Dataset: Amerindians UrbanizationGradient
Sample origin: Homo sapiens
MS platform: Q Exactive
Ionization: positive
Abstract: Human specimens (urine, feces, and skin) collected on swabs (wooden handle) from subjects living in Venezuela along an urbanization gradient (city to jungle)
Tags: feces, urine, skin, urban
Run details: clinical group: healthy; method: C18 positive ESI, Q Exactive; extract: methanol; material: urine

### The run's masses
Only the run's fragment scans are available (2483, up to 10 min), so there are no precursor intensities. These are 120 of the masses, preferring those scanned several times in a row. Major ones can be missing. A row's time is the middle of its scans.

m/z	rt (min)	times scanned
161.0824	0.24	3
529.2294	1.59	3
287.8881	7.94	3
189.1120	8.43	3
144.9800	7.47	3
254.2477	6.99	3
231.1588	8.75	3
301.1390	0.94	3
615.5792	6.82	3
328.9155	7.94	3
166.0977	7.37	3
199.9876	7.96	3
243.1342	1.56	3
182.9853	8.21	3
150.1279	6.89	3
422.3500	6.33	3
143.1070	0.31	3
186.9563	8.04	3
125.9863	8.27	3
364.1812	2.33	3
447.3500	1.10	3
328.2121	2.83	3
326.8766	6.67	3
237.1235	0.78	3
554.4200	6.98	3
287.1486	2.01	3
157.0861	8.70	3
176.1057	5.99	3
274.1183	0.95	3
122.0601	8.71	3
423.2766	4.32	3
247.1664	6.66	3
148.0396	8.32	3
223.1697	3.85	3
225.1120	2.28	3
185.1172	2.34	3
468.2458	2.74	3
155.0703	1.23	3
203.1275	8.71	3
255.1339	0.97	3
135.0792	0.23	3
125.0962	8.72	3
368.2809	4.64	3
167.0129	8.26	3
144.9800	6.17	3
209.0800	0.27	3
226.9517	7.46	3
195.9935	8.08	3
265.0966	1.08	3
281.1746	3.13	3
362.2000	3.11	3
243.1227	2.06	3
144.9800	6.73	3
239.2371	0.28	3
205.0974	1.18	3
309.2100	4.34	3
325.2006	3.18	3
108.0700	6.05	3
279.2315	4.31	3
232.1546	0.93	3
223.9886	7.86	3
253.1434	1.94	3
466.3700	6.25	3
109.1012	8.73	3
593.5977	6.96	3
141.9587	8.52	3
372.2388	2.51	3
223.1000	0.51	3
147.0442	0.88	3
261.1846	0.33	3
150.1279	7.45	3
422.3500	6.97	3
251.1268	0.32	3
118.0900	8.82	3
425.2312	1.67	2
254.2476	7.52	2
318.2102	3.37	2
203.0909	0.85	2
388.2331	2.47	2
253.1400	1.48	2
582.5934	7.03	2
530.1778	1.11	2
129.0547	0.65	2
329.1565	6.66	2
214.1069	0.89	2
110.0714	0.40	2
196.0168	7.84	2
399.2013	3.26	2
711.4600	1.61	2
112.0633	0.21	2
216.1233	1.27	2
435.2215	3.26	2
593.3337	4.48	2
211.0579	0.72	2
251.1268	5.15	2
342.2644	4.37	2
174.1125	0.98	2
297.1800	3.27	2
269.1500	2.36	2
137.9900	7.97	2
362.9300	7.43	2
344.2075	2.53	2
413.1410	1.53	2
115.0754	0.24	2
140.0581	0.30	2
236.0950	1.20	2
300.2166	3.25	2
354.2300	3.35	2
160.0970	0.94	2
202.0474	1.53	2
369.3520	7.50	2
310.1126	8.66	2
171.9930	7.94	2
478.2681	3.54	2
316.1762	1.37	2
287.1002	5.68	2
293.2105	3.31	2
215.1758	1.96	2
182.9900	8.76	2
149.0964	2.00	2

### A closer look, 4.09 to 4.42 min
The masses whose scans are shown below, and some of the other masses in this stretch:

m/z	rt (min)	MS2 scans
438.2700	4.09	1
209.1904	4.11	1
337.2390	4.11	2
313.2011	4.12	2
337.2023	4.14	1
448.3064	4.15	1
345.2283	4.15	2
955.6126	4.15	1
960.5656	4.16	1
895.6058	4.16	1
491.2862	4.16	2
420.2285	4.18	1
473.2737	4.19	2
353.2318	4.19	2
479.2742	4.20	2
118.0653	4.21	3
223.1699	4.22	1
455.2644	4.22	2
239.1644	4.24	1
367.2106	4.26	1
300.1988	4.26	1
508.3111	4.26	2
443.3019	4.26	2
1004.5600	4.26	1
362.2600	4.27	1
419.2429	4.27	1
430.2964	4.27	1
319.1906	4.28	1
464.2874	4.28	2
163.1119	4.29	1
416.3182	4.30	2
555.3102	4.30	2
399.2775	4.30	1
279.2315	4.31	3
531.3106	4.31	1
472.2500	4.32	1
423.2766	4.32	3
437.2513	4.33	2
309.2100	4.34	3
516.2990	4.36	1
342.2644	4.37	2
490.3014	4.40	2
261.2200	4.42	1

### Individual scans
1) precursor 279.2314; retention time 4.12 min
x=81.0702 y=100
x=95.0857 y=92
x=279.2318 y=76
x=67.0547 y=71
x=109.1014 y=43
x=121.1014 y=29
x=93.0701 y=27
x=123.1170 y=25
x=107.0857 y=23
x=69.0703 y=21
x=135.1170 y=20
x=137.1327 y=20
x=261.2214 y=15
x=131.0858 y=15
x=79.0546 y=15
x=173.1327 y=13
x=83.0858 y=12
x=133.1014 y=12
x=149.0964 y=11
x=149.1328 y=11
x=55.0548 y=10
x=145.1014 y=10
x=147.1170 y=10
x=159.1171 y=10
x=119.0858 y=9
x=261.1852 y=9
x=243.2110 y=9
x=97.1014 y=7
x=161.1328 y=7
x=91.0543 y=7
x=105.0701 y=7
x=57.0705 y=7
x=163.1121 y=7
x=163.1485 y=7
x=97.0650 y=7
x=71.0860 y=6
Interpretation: The ion is C18H31O2+. (p = 1.00). Class: Fatty Acyls.
Peaks:
55.0548 C4H7+
57.0705 C4H9+
67.0547 C5H7+
69.0703 C5H9+
71.0860 C5H11+
79.0546 C6H7+
81.0702 C6H9+ loss of C12H22O2
83.0858 C6H11+ loss of C12H20O2
91.0543 C7H7+ loss of C11H24O2
93.0701 C7H9+ loss of C11H22O2
95.0857 C7H11+ loss of C11H20O2
97.0650 C6H9O+ loss of C12H22O
97.1014 C7H13+ loss of C11H18O2
105.0701 C8H9+ loss of C10H22O2
107.0857 C8H11+ loss of C10H20O2
109.1014 C8H13+ loss of C10H18O2
119.0858 C9H11+ loss of C9H20O2
123.1170 C9H15+ loss of C9H16O2
131.0858 C10H11+
135.1170 C10H15+ loss of C8H16O2
137.1327 C10H17+ loss of C8H14O2
145.1014 C11H13+
147.1170 C11H15+ loss of C7H16O2
149.0964 C10H13O+ loss of C8H18O
149.1328 C11H17+ loss of C7H14O2
161.1328 C12H17+ loss of C6H14O2
163.1121 C11H15O+ loss of C7H16O
163.1485 C12H19+ loss of C6H12O2
243.2110 C18H27+ loss of 2 H2O
261.2214 C18H29O+ loss of H2O
279.2318 precursor

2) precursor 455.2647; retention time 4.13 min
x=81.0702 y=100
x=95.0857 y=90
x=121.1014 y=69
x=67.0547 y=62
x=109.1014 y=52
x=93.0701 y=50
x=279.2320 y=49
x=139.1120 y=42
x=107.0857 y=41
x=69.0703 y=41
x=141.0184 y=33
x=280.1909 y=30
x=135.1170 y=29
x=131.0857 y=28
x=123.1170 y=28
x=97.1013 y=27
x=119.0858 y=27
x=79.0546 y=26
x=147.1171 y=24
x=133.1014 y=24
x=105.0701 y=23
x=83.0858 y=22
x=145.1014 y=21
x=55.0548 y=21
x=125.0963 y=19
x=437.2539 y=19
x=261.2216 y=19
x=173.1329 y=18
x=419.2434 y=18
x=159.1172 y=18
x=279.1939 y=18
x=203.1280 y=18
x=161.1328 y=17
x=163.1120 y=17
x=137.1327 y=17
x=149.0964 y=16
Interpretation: Best ion formula, uncertain: C24H39O8+. (p = 0.82).
Peaks:
55.0548 C4H7+
67.0547 C5H7+
69.0703 C5H9+
79.0546 C6H7+
81.0702 C6H9+
83.0858 C6H11+
93.0701 C7H9+
95.0857 C7H11+
97.1013 C7H13+
105.0701 C8H9+
107.0857 C8H11+
109.1014 C8H13+
119.0858 C9H11+
123.1170 C9H15+
125.0963 C8H13O+
131.0857 C10H11+
135.1170 C10H15+
137.1327 C10H17+
139.1120 C9H15O+
141.0184 C6H5O4+
145.1014 C11H13+
147.1171 C11H15+
149.0964 C10H13O+
159.1172 C12H15+
161.1328 C12H17+
163.1120 C11H15O+
173.1329 C13H17+
203.1280 C10H19O4+
261.2216 C18H29O+ loss of C6H10O7
279.2320 C18H31O2+ loss of C6H8O6
419.2434 C24H35O6+ loss of 2 H2O
437.2539 C24H37O7+ loss of H2O

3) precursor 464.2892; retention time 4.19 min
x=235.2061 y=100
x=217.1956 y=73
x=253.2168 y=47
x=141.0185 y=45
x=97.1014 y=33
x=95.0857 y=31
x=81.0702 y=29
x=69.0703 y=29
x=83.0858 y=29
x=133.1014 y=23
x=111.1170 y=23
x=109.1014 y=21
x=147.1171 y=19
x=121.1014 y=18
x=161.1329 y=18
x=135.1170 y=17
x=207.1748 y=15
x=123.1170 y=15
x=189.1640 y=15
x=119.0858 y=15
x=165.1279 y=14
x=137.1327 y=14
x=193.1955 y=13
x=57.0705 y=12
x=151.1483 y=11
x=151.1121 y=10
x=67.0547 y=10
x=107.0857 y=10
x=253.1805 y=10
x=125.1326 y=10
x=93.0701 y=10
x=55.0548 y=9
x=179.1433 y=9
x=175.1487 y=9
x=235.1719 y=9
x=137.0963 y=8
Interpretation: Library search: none. No confident formula. By mass alone: 161.1329 C12H17+, 151.1483 C11H19+, 147.1171 C11H15+, 137.1327 C10H17+, 135.1170 C10H15+, 125.1326 C9H17+, 123.1170 C9H15+, 119.0858 C9H11+, 111.1170 C8H15+, 109.1014 C8H13+, 107.0857 C8H11+, 97.1014 C7H13+, 95.0857 C7H11+, 93.0701 C7H9+, 83.0858 C6H11+, 81.0702 C6H9+, 69.0703 C5H9+, 67.0547 C5H7+, 57.0705 C4H9+, 55.0548 C4H7+.

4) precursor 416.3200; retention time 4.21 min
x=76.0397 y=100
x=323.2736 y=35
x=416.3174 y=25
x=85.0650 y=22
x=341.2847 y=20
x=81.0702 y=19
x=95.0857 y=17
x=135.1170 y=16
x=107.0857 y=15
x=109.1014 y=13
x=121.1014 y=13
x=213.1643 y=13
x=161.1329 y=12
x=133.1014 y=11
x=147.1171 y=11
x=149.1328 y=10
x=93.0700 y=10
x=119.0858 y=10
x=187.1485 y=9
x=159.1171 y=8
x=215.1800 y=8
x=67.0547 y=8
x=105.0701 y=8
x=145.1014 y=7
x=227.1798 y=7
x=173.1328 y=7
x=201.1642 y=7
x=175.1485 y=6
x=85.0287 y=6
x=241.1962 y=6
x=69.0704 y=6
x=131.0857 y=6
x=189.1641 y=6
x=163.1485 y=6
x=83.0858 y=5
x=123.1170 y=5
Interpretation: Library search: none. No confident formula. By mass alone: 173.1328 C13H17+, 163.1485 C12H19+, 161.1329 C12H17+, 159.1171 C12H15+, 149.1328 C11H17+, 147.1171 C11H15+, 145.1014 C11H13+, 135.1170 C10H15+, 131.0857 C10H11+, 123.1170 C9H15+, 119.0858 C9H11+, 109.1014 C8H13+, 107.0857 C8H11+, 105.0701 C8H9+, 95.0857 C7H11+, 93.0700 C7H9+, 85.0287 C4H5O2+, 83.0858 C6H11+, 81.0702 C6H9+, 76.0397 C2H6NO2+, 69.0704 C5H9+, 67.0547 C5H7+.

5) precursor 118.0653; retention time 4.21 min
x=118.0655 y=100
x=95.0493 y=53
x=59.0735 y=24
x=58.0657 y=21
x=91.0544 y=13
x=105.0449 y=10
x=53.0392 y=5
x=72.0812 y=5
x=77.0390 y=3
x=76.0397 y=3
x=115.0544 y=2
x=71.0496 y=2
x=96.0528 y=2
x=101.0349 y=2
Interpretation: The ion is C8H8N+.

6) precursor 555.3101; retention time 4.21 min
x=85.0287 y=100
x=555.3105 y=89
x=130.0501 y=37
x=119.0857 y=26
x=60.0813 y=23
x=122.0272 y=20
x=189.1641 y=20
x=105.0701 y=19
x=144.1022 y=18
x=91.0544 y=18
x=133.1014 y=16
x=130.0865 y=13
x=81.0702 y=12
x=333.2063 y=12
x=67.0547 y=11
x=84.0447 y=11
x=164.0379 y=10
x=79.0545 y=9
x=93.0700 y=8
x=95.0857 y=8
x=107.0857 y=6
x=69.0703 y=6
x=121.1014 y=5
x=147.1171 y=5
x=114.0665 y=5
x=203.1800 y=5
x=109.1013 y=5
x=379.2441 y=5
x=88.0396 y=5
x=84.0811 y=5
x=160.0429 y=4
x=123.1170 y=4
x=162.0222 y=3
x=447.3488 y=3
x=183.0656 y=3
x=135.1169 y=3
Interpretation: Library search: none. No confident formula. By mass alone: 147.1171 C11H15+, 130.0501 C5H8NO3+, 119.0857 C9H11+, 109.1013 C8H13+, 107.0857 C8H11+, 105.0701 C8H9+, 95.0857 C7H11+, 93.0700 C7H9+, 91.0544 C7H7+, 85.0287 C4H5O2+, 84.0447 C4H6NO+, 81.0702 C6H9+, 79.0545 C6H7+, 69.0703 C5H9+, 67.0547 C5H7+, 60.0813 C3H10N+. Commonly read as 91.0544 (benzyl or tropylium), 85.0287 (the acylcarnitine marker), though other structures fit.

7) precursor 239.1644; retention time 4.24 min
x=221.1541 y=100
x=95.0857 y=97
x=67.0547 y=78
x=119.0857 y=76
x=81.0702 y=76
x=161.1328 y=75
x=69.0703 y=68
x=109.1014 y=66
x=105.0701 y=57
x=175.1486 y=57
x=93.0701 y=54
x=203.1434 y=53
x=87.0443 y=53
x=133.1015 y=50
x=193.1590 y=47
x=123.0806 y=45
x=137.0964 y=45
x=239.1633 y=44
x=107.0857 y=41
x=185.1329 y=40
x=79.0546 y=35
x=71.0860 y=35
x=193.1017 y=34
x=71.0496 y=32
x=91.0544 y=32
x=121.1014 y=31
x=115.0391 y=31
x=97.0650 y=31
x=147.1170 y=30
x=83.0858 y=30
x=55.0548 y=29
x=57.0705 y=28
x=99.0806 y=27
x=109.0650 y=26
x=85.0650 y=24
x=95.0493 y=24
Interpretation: The ion is C14H23O3+. A better scan would help confirm this. (p = 0.98).
Peaks:
55.0548 C4H7+ loss of C10H16O3
57.0705 C4H9+ loss of C10H14O3
67.0547 C5H7+ loss of C9H16O3
69.0703 C5H9+ loss of C9H14O3
71.0496 C4H7O+ loss of C10H16O2
71.0860 C5H11+ loss of C9H12O3
79.0546 C6H7+ loss of C8H16O3
81.0702 C6H9+ loss of C8H14O3
83.0858 C6H11+ loss of C8H12O3
85.0650 C5H9O+ loss of C9H14O2
87.0443 C4H7O2+ loss of C10H16O
91.0544 C7H7+ loss of C7H16O3
93.0701 C7H9+ loss of C7H14O3
95.0493 C6H7O+ loss of C8H16O2
95.0857 C7H11+ loss of C7H12O3
97.0650 C6H9O+ loss of C8H14O2
99.0806 C6H11O+ loss of C8H12O2
105.0701 C8H9+ loss of C6H14O3
107.0857 C8H11+ loss of C6H12O3
109.0650 C7H9O+ loss of C7H14O2
109.1014 C8H13+ loss of C6H10O3
115.0391 C5H7O3+ loss of C9H16
119.0857 C9H11+ loss of C5H12O3
123.0806 C8H11O+ loss of C6H12O2
137.0964 C9H13O+ loss of C5H10O2
147.1170 C11H15+ loss of C3H8O3
161.1328 C12H17+ loss of C2H6O3
175.1486 C13H19+ loss of CH2O2 + H2O
185.1329 C14H17+ loss of 3 H2O
193.1590 C13H21O+ loss of CH2O2
203.1434 C14H19O+ loss of 2 H2O
221.1541 C14H21O2+ loss of H2O
239.1633 precursor

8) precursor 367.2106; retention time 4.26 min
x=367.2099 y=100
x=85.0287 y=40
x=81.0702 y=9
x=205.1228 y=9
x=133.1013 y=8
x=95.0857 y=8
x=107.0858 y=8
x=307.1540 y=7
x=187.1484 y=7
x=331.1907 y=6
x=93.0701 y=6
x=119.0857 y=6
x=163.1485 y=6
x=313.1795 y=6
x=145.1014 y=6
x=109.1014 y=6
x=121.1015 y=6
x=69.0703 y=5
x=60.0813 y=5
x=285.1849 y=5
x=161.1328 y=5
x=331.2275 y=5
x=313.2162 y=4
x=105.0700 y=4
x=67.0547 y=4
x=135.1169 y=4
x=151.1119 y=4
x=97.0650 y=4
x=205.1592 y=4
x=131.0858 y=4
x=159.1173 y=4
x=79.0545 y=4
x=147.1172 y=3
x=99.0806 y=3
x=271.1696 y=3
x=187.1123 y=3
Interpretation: Ion C20H31O6+, likely [M+H]+ of C20H30O6; structure open. (p = 0.74).
Peaks:
67.0547 C5H7+
69.0703 C5H9+
79.0545 C6H7+
81.0702 C6H9+
85.0287 C4H5O2+
93.0701 C7H9+
95.0857 C7H11+
97.0650 C6H9O+
99.0806 C6H11O+
105.0700 C8H9+
107.0858 C8H11+
109.1014 C8H13+
119.0857 C9H11+
131.0858 C10H11+
135.1169 C10H15+
145.1014 C11H13+
147.1172 C11H15+
151.1119 C10H15O+
159.1173 C12H15+
161.1328 C12H17+
163.1485 C12H19+
187.1123 C13H15O+ loss of C7H16O5
187.1484 C14H19+ loss of C6H12O6
205.1228 C13H17O2+ loss of C7H14O4
205.1592 C14H21O+ loss of C6H10O5
271.1696 C18H23O2+
285.1849 C19H25O2+
307.1540 C17H23O5+ loss of C3H8O
313.1795 C20H25O3+ loss of 3 H2O
331.1907 C20H27O4+ loss of 2 H2O
367.2099 precursor
Chance of each structure for C20H30O6 [M+H]+:
CC1CCC2(C)C(CC(O)C(O)C23CO3)C1(C)CCC1=CC(=O)OC1O, p=0.19
other, p=0.81

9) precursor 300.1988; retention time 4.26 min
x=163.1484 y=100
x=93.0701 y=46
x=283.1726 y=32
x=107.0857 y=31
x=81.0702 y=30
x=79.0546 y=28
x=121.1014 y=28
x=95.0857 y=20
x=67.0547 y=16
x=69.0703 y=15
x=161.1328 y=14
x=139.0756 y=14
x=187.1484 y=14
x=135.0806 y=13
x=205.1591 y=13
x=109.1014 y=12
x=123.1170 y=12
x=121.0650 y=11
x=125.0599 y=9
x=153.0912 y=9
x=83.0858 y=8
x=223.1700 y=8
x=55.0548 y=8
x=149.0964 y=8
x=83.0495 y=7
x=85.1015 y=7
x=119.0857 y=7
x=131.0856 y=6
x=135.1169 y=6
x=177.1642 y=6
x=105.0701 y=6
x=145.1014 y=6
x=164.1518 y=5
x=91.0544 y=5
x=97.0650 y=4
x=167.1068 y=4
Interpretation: The ion is C16H30NO2S+. (p = 0.93).
Peaks:
55.0548 C4H7+
67.0547 C5H7+
69.0703 C5H9+
79.0546 C6H7+
81.0702 C6H9+
83.0495 C5H7O+
83.0858 C6H11+
85.1015 C6H13+
91.0544 C7H7+
93.0701 C7H9+
95.0857 C7H11+
97.0650 C6H9O+
105.0701 C8H9+
107.0857 C8H11+ loss of C8H19NO2S
109.1014 C8H13+ loss of C8H17NO2S
119.0857 C9H11+
121.0650 C8H9O+
123.1170 C9H15+ loss of C7H15NO2S
125.0599 C7H9O2+ loss of C9H21NS
131.0856 C10H11+
135.0806 C9H11O+
135.1169 C10H15+ loss of C6H15NO2S
139.0756 C8H11O2+ loss of C8H19NS
145.1014 C11H13+
149.0964 C10H13O+
153.0912 C9H13O2+ loss of C7H17NS
161.1328 C12H17+
163.1484 C12H19+ loss of C4H11NO2S
167.1068 C10H15O2+ loss of C6H15NS
177.1642 C13H21+ loss of C3H9NO2S
187.1484 C14H19+
205.1591 C14H21O+
223.1700 C14H23O2+ loss of C2H7NS
283.1726 C16H27O2S+ loss of NH3

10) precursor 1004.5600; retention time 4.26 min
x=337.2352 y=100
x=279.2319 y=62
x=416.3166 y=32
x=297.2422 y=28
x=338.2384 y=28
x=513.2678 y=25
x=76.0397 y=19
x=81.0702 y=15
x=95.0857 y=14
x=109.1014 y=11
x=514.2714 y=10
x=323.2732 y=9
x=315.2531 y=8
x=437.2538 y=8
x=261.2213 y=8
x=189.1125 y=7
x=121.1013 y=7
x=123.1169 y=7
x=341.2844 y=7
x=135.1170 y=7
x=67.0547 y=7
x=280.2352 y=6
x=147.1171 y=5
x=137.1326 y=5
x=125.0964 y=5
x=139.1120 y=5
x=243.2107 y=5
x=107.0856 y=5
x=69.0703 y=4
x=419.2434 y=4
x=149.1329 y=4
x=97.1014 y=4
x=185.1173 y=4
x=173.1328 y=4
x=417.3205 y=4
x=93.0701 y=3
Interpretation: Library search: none. No confident formula. By mass alone: 147.1171 C11H15+, 135.1170 C10H15+, 123.1169 C9H15+, 109.1014 C8H13+, 95.0857 C7H11+, 81.0702 C6H9+, 76.0397 C2H6NO2+, 67.0547 C5H7+.

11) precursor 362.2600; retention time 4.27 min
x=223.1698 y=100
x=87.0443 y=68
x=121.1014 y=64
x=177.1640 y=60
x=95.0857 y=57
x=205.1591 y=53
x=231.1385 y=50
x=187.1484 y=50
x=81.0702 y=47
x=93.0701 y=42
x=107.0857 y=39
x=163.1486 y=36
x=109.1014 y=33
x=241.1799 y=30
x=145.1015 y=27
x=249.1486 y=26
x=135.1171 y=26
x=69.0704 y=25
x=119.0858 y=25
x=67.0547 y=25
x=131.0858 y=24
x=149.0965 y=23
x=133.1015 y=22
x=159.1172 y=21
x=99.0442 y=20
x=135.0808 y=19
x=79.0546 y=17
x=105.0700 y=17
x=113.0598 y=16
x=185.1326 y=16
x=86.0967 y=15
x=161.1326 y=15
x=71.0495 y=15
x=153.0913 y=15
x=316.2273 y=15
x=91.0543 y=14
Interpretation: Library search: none. No confident formula. By mass alone: 163.1486 C12H19+, 161.1326 C12H17+, 159.1172 C12H15+, 145.1015 C11H13+, 135.1171 C10H15+, 131.0858 C10H11+, 119.0858 C9H11+, 109.1014 C8H13+, 107.0857 C8H11+, 105.0700 C8H9+, 95.0857 C7H11+, 93.0701 C7H9+, 91.0543 C7H7+, 87.0443 C4H7O2+, 86.0967 C5H12N+, 81.0702 C6H9+, 79.0546 C6H7+, 71.0495 C4H7O+, 69.0704 C5H9+, 67.0547 C5H7+. Commonly read as 86.0967 (leucine or isoleucine immonium), though other structures fit.

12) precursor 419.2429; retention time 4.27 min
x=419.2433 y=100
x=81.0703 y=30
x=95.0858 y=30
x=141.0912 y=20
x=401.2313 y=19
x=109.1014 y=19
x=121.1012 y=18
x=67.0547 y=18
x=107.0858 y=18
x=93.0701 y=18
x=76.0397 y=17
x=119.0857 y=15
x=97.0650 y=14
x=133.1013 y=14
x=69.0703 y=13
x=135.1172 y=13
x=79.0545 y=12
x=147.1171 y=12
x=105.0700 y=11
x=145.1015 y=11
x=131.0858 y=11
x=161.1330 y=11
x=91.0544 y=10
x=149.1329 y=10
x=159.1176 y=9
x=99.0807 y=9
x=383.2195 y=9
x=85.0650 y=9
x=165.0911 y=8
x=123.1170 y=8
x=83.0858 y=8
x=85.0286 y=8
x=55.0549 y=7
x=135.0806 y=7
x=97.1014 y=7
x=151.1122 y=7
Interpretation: Best ion formula, uncertain: C24H35O6+. (p = 0.85).
Peaks:
55.0549 C4H7+
67.0547 C5H7+
69.0703 C5H9+
79.0545 C6H7+
81.0703 C6H9+
83.0858 C6H11+
85.0286 C4H5O2+
85.0650 C5H9O+
91.0544 C7H7+
93.0701 C7H9+
95.0858 C7H11+
97.0650 C6H9O+
97.1014 C7H13+
99.0807 C6H11O+
105.0700 C8H9+
107.0858 C8H11+
109.1014 C8H13+
119.0857 C9H11+
123.1170 C9H15+
131.0858 C10H11+
135.0806 C9H11O+
135.1172 C10H15+
141.0912 C8H13O2+
145.1015 C11H13+
147.1171 C11H15+
149.1329 C11H17+
151.1122 C10H15O+
159.1176 C12H15+
161.1330 C12H17+
165.0911 C10H13O2+
401.2313 C24H33O5+ loss of H2O
419.2433 precursor

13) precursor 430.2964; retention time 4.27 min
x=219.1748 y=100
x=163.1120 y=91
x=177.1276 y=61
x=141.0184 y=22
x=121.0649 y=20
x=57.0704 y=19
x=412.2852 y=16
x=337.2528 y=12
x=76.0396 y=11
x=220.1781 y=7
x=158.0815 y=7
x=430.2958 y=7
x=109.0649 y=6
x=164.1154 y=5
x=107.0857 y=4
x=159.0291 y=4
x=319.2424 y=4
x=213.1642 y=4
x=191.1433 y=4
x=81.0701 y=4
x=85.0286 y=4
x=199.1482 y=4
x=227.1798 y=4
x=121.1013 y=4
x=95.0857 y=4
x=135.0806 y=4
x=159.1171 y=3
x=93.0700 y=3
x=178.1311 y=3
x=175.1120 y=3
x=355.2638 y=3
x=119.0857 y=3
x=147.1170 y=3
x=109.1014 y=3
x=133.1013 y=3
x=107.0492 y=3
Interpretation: The ion is C26H40NO4+. (p = 0.99).
Peaks:
57.0704 C4H9+
76.0396 C2H6NO2+
107.0857 C8H11+
109.0649 C7H9O+
121.0649 C8H9O+
141.0184 C6H5O4+
158.0815 C7H12NO3+
163.1120 C11H15O+
177.1276 C12H17O+
219.1748 C15H23O+
319.2424 C24H31+
337.2528 C24H33O+ loss of C2H7NO3
412.2852 C26H38NO3+ loss of H2O
430.2958 precursor

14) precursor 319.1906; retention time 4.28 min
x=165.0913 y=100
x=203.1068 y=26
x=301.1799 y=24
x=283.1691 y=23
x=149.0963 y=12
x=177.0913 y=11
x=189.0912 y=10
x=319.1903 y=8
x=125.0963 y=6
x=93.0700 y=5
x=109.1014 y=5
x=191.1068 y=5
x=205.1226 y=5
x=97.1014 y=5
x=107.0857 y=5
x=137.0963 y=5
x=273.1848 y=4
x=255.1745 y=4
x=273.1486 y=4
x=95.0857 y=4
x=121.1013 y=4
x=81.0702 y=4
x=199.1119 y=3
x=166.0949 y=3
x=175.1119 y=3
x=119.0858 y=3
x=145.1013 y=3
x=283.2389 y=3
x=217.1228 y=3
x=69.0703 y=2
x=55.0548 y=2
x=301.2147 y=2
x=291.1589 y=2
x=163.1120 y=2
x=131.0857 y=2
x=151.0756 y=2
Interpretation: The ion is C19H27O4+. (p = 1.00).
Peaks:
93.0700 C7H9+
97.1014 C7H13+
107.0857 C8H11+
109.1014 C8H13+
125.0963 C8H13O+ loss of C11H14O3
137.0963 C9H13O+ loss of C10H14O3
149.0963 C10H13O+ loss of C9H14O3
165.0913 C10H13O2+ loss of C9H14O2
177.0913 C11H13O2+ loss of C8H14O2
189.0912 C12H13O2+ loss of C7H14O2
191.1068 C12H15O2+ loss of C7H12O2
203.1068 C13H15O2+ loss of C6H12O2
205.1226 C13H17O2+ loss of C6H10O2
255.1745 C18H23O+ loss of CH2O2 + H2O
273.1486 C17H21O3+ loss of C2H6O
273.1848 C18H25O2+ loss of CH2O2
283.1691 C19H23O2+ loss of 2 H2O
301.1799 C19H25O3+ loss of H2O
319.1903 precursor

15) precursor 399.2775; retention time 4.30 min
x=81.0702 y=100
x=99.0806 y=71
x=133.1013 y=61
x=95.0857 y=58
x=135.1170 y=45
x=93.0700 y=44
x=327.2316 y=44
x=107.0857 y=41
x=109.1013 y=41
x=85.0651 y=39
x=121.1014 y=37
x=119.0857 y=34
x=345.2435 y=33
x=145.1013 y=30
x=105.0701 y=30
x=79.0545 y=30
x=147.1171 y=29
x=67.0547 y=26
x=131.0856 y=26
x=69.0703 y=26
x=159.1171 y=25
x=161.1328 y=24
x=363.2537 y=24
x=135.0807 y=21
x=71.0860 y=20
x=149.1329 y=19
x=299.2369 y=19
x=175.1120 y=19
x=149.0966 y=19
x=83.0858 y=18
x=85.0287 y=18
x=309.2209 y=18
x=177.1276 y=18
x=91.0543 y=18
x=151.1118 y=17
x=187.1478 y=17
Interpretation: Ion C22H39O6+, likely [M+H]+ of C22H38O6; structure open. (p = 0.85).
Peaks:
67.0547 C5H7+
69.0703 C5H9+
71.0860 C5H11+
79.0545 C6H7+
81.0702 C6H9+
83.0858 C6H11+
85.0287 C4H5O2+
85.0651 C5H9O+
91.0543 C7H7+
93.0700 C7H9+
95.0857 C7H11+
99.0806 C6H11O+
105.0701 C8H9+
107.0857 C8H11+
109.1013 C8H13+
119.0857 C9H11+
131.0856 C10H11+
135.0807 C9H11O+
135.1170 C10H15+
145.1013 C11H13+
147.1171 C11H15+
149.0966 C10H13O+
149.1329 C11H17+
151.1118 C10H15O+
159.1171 C12H15+
161.1328 C12H17+
175.1120 C12H15O+
177.1276 C12H17O+
187.1478 C14H19+
299.2369 C21H31O+
309.2209 C22H29O+
327.2316 C22H31O2+
345.2435 C22H33O3+ loss of 3 H2O
363.2537 C22H35O4+ loss of 2 H2O

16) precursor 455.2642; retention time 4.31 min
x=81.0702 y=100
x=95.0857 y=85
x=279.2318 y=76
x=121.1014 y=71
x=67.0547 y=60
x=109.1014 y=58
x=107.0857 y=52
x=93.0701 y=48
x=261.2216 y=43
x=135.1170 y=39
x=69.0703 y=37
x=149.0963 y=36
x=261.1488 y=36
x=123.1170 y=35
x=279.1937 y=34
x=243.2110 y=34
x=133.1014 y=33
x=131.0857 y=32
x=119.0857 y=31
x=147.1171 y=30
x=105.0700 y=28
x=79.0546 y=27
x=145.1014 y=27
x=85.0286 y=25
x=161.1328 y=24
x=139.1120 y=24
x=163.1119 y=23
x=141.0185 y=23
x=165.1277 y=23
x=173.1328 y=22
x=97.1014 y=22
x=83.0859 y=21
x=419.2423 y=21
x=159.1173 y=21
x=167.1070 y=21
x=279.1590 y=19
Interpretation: Best ion formula, uncertain: C24H39O8+. (p = 0.82).
Peaks:
67.0547 C5H7+
69.0703 C5H9+
79.0546 C6H7+
81.0702 C6H9+
83.0859 C6H11+
85.0286 C4H5O2+
93.0701 C7H9+
95.0857 C7H11+
97.1014 C7H13+
105.0700 C8H9+
107.0857 C8H11+
109.1014 C8H13+
119.0857 C9H11+
123.1170 C9H15+
131.0857 C10H11+
135.1170 C10H15+
139.1120 C9H15O+
141.0185 C6H5O4+
145.1014 C11H13+
147.1171 C11H15+
149.0963 C10H13O+
159.1173 C12H15+
161.1328 C12H17+
163.1119 C11H15O+
165.1277 C11H17O+
167.1070 C10H15O2+
173.1328 C13H17+
243.2110 C18H27+
261.1488 C16H21O3+ loss of C8H18O5
261.2216 C18H29O+ loss of C6H10O7
279.1590 C16H23O4+ loss of C8H16O4
279.2318 C18H31O2+ loss of C6H8O6
419.2423 C24H35O6+ loss of 2 H2O

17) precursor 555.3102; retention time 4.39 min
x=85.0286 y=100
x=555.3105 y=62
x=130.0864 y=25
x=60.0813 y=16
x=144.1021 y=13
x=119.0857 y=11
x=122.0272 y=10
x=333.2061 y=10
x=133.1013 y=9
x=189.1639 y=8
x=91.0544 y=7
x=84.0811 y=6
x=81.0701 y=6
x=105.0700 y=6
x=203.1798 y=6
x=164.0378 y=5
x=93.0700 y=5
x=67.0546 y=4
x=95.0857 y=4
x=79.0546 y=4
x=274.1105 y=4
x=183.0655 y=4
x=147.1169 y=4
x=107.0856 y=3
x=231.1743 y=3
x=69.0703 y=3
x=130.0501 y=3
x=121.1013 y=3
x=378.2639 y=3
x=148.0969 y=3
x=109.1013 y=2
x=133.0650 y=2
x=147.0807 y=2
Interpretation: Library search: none. No confident formula. By mass alone: 119.0857 C9H11+, 105.0700 C8H9+, 91.0544 C7H7+, 85.0286 C4H5O2+, 84.0811 C5H10N+, 81.0701 C6H9+, 60.0813 C3H10N+. Commonly read as 85.0286 (the acylcarnitine marker), though other structures fit.

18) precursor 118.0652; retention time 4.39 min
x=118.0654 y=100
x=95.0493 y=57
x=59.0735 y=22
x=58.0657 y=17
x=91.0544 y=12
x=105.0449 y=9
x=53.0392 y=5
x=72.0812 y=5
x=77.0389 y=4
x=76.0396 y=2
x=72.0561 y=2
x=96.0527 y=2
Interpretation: The ion is C8H8N+.

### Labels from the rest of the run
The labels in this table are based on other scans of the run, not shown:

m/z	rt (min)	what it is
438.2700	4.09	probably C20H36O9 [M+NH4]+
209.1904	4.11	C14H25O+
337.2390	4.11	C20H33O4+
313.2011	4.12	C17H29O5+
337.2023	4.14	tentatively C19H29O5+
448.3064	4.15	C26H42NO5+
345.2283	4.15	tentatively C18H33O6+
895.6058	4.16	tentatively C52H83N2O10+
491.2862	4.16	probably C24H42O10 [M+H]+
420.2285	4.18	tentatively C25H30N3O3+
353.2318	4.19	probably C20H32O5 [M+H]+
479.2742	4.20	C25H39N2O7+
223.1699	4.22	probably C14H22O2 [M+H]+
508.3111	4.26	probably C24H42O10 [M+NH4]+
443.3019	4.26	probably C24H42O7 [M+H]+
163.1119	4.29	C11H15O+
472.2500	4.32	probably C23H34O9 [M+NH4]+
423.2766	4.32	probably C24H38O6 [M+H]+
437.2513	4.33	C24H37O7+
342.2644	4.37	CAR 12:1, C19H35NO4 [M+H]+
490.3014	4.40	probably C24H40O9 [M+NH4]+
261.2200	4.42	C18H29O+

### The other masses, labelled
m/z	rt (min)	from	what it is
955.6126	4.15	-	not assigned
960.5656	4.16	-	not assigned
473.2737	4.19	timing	probably [M+H-H2O]+ of the molecule that gives 508.3111 (C24H42O10)
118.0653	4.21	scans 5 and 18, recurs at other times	probably C8H8N+ (perhaps background, or a peak's tail)
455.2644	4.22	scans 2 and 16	tentatively C24H39O8+
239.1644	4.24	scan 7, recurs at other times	probably C14H23O3+ (perhaps background, or a peak's tail)
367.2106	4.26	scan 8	probably C20H30O6 [M+H]+
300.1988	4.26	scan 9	C16H30NO2S+
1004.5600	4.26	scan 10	not assigned
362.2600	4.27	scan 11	not assigned
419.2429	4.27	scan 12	tentatively C24H35O6+
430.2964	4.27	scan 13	C26H40NO4+
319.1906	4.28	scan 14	C19H27O4+
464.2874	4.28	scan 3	not assigned
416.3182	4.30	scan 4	not assigned
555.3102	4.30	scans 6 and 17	not assigned
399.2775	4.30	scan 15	probably C22H38O6 [M+H]+
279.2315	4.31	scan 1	C18H31O2+
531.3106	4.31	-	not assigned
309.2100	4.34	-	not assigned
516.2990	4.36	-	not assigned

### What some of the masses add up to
- At 4.26 min, 2 masses probably come from one molecule, C24H42O10: 508.3111 [M+NH4]+ and 473.2737 [M+H-H2O]+.